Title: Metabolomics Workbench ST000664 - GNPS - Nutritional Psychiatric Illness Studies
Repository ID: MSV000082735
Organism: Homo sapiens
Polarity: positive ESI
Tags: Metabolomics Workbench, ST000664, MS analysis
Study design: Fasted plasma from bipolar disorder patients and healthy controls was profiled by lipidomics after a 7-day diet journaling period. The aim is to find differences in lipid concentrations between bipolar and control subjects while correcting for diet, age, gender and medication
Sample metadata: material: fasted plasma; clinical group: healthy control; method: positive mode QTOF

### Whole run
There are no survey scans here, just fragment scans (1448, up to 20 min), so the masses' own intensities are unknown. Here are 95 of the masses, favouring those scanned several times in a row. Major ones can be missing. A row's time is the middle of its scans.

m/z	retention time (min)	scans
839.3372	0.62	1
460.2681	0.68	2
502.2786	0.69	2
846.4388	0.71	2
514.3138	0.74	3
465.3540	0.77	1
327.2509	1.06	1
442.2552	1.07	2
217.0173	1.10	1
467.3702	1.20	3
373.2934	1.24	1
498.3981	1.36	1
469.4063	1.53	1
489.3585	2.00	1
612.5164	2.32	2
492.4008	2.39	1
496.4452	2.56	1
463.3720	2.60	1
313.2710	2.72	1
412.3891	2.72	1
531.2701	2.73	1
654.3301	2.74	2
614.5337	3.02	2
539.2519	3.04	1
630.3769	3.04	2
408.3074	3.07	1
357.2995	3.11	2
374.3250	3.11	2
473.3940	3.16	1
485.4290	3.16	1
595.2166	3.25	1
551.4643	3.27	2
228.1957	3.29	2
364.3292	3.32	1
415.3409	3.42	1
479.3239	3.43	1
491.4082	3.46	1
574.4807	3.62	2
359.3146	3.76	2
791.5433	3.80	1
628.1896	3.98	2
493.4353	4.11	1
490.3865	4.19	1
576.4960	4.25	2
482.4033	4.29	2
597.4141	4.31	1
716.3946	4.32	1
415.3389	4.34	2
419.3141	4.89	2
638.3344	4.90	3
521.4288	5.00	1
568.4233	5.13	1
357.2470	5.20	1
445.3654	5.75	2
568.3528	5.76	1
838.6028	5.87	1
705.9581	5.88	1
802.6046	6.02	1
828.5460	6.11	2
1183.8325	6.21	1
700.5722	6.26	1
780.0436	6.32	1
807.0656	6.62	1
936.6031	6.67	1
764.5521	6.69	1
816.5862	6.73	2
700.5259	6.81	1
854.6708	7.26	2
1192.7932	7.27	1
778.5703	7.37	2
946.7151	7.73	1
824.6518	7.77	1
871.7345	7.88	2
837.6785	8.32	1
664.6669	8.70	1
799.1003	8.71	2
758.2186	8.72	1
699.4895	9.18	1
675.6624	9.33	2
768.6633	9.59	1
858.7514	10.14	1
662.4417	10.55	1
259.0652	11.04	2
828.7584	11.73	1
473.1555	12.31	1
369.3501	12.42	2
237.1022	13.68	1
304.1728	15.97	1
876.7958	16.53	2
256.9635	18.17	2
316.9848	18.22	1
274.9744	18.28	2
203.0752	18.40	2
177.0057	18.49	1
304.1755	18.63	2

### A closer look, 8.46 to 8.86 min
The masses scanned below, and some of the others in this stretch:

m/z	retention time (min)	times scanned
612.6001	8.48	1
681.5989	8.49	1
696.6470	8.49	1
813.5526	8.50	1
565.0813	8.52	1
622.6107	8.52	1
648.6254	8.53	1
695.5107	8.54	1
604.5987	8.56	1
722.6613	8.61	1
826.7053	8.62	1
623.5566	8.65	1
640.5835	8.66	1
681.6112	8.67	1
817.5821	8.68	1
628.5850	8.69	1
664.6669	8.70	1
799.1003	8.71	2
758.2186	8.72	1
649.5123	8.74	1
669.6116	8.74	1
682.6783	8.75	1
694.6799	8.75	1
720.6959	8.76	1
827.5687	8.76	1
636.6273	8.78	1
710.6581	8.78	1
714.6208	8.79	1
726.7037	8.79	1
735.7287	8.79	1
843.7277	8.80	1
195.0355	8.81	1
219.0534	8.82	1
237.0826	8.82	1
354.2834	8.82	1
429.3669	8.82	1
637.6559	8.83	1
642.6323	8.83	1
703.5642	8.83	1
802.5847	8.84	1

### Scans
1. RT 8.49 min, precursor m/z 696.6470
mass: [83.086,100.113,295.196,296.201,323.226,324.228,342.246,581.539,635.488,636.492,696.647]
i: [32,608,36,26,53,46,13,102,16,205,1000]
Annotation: Best ion formula, uncertain: C43H86NO5+. Confidence 0.64.
Chance of each structure for C43H85NO5 [M+H]+: CC(C)CCC(COC(=O)CCCCCCCC(CCCCCCCC(=O)OCC(CCC(C)C)C(C)C)OCCCCN(C)C)C(C)C, p=12%; CCCCCCCCCCCCCCCCCC(=O)OCC(COCCN(CC)CC)OC(=O)CCCCCCCCCCCCCCC (in silico), p=4%; other, p=84%
Peaks: 83.086: C6H11+; 100.113: C6H14N+; 696.647: C43H86NO5+ precursor

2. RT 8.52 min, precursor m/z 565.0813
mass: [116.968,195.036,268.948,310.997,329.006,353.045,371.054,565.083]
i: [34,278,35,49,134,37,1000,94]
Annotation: Formula candidates: C27H22N2O8PS+, score 0.13. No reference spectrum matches.

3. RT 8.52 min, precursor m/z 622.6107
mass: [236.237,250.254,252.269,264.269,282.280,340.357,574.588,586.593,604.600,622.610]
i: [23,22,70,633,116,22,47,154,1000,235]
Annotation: Cer 18:1;O2/22:0, C40H79NO3, [M+H]+; ceramide by its class-specific fragments. Double-bond positions are not determined.
Peaks: 252.269: C17H34N+; 264.269: C18H34N+; 282.280: C18H36NO+; 586.593: C40H76NO+ loss of 2 H2O; 604.600: C40H78NO2+ loss of H2O; 622.610: C40H80NO3+ precursor

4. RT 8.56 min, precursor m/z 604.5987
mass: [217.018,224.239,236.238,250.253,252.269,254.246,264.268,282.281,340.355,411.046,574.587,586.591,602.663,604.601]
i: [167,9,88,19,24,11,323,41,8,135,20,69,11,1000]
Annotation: Comes out with scan 3, and the two masses fit one molecule, C40H79NO3, as [M+H]+ there and [M+H-H2O]+ here. So this ion is probably C40H78NO2+.
Peaks: 236.238: C16H30N+; 250.253: C17H32N+; 252.269: C17H34N+; 264.268: C18H34N+; 282.281: C18H36NO+; 586.591: C40H76NO+ loss of H2O; 604.601: C40H78NO2+ precursor

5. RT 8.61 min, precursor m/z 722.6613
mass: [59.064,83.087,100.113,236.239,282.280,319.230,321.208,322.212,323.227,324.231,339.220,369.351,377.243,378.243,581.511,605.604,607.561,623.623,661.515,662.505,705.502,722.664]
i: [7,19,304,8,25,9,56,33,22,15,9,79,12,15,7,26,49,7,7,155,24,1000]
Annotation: By mass alone: 100.113 C6H14N+, 83.087 C6H11+. Formula: undetermined. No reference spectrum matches.

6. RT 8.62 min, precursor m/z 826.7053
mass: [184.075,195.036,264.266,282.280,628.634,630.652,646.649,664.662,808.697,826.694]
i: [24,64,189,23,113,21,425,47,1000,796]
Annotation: Best ion formula, uncertain: C49H96NO8+. This scan alone may not settle the call.

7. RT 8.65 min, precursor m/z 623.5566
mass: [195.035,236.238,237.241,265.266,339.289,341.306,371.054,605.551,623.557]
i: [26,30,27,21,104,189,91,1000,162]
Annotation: C39H75O5+; most likely C39H74O5 as [M+H]+. No structure assigned. Confidence 0.98.
Peaks: 339.289: C21H39O3+; 341.306: C21H41O3+; 605.551: C39H73O4+ loss of H2O; 623.557: C39H75O5+ precursor

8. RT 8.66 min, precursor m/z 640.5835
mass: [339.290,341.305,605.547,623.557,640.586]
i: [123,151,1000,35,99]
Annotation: Elutes with scan 7, and together they fit one molecule, C39H74O5, as [M+H]+ there and [M+NH4]+ here. So this ion is probably C39H78NO5+.
Peaks: 339.290: C21H39O3+; 341.305: C21H41O3+; 605.547: C39H73O4+ loss of H2O + NH3; 640.586: C39H78NO5+ precursor

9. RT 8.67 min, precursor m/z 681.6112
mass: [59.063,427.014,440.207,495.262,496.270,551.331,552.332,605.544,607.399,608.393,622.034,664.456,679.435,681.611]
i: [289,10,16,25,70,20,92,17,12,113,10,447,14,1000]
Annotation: Composition C41H81N2O5+; not identified further. This ion alone may not settle the call.

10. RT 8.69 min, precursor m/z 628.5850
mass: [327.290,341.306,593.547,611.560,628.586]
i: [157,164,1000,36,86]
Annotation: C38H78NO5+; most likely C38H74O5 as [M+NH4]+. No structure assigned. Confidence 0.99. Likely class: Glycerolipids.
Peaks: 327.290: C20H39O3+; 341.306: C21H41O3+; 593.547: C38H73O4+ loss of H2O + NH3; 628.586: C38H78NO5+ precursor

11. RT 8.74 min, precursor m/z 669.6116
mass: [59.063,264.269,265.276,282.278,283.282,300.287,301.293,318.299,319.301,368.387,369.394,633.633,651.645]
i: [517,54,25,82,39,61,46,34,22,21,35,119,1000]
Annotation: Composition C40H81N2O5+; not identified further. This ion alone may not settle the call.

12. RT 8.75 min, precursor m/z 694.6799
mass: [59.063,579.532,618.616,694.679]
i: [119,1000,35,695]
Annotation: Likely inorganic or metal-containing ion. Confidence 0.80.

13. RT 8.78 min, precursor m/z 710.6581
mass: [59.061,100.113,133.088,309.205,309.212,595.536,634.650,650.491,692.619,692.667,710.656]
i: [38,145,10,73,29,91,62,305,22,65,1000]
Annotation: By mass alone: 100.113 C6H14N+, 59.061 C2H7N2+. Formula: undetermined. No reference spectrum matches.

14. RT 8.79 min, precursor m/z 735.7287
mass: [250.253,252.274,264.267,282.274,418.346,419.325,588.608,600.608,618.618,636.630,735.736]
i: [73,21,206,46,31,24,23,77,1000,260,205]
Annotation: Formula candidates: C47H95N2O3+, score 0.17. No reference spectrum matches.

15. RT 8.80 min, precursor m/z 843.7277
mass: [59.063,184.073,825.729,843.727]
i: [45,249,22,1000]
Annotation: Composition C49H100N2O6P+; not identified further. Confidence 0.98.
Peaks: 184.073: C5H15NO4P+; 843.727: C49H100N2O6P+ precursor

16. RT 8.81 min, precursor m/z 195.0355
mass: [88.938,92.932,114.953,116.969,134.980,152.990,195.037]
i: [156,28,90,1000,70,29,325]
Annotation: Likely inorganic or metal-containing ion. Confidence 0.80.

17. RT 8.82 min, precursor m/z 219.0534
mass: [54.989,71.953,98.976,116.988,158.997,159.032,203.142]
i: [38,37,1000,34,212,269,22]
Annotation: Likely metal adduct ion. Confidence 0.60.

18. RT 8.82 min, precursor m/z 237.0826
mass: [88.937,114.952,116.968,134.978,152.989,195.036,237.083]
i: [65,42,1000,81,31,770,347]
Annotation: Likely inorganic or metal-containing ion. Confidence 0.93.

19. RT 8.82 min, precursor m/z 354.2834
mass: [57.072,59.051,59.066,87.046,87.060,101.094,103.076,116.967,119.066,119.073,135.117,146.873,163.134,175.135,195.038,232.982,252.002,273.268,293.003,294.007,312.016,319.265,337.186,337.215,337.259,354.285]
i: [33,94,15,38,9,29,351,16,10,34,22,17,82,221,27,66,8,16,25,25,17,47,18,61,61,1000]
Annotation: Best ion formula, uncertain: C17H40NO6+. Confidence 0.86. Likely class: Organooxygen compounds.
Peaks: 103.076: C5H11O2+; 135.117: C10H15+; 163.134: C8H19O3+ loss of C9H21NO3; 175.135: C12H17N+•; 337.259: C17H37O6+ loss of NH3; 354.285: C17H40NO6+ precursor

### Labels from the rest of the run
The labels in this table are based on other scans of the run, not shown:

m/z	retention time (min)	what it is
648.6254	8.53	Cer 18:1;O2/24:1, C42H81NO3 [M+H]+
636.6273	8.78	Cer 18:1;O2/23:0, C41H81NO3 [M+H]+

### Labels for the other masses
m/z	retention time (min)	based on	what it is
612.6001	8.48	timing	probably [M+H-2H2O]+ of the molecule that gives 648.6254 (Cer 18:1;O2/24:1)
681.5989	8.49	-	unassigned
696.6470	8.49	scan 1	tentatively C43H86NO5+
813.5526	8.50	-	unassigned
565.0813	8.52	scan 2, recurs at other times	unassigned (perhaps background, or a peak's tail)
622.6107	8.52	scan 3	Cer 18:1;O2/22:0, C40H79NO3 [M+H]+
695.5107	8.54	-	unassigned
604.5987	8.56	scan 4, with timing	probably [M+H-H2O]+ of the molecule that gives 622.6107 (Cer 18:1;O2/22:0)
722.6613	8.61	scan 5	unassigned
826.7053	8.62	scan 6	tentatively C49H96NO8+
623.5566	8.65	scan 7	probably C39H74O5 [M+H]+
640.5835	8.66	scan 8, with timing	probably [M+NH4]+ of the molecule that gives 623.5566 (C39H74O5)
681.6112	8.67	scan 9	probably C41H81N2O5+
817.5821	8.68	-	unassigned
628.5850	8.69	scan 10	probably C38H74O5 [M+NH4]+
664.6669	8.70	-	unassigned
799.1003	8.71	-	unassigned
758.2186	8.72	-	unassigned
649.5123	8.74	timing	probably [M+K]+ of the molecule that gives 628.5850 (C38H74O5)
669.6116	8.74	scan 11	probably C40H81N2O5+
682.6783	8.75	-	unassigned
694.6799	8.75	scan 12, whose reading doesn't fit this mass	unassigned
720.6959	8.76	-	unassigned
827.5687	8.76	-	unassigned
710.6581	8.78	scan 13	unassigned
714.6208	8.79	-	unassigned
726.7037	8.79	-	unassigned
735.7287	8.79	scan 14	unassigned
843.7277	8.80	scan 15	C49H100N2O6P+
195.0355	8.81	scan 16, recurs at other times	probably an inorganic or metal-containing ion (perhaps background, or a peak's tail)
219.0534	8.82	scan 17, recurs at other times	probably a metal adduct ion (perhaps background, or a peak's tail)
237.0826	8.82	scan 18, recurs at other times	probably an inorganic or metal-containing ion (perhaps background, or a peak's tail)
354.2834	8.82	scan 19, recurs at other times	tentatively C17H40NO6+ (perhaps background, or a peak's tail)
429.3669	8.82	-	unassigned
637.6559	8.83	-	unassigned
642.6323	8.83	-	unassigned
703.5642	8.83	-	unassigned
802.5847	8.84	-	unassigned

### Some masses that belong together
- At 8.52 min, 2 masses probably come from one molecule, Cer 18:1;O2/22:0 (C40H79NO3): 622.6107 [M+H]+ and 604.5987 [M+H-H2O]+.
- At 8.53 min, 2 masses probably come from one molecule, Cer 18:1;O2/24:1 (C42H81NO3): 648.6254 [M+H]+ and 612.6001 [M+H-2H2O]+.
- At 8.65 min, 2 masses probably come from one molecule, C39H74O5: 623.5566 [M+H]+ and 640.5835 [M+NH4]+.
- At 8.69 min, 2 masses probably come from one molecule, C38H74O5: 628.5850 [M+NH4]+ and 649.5123 [M+K]+.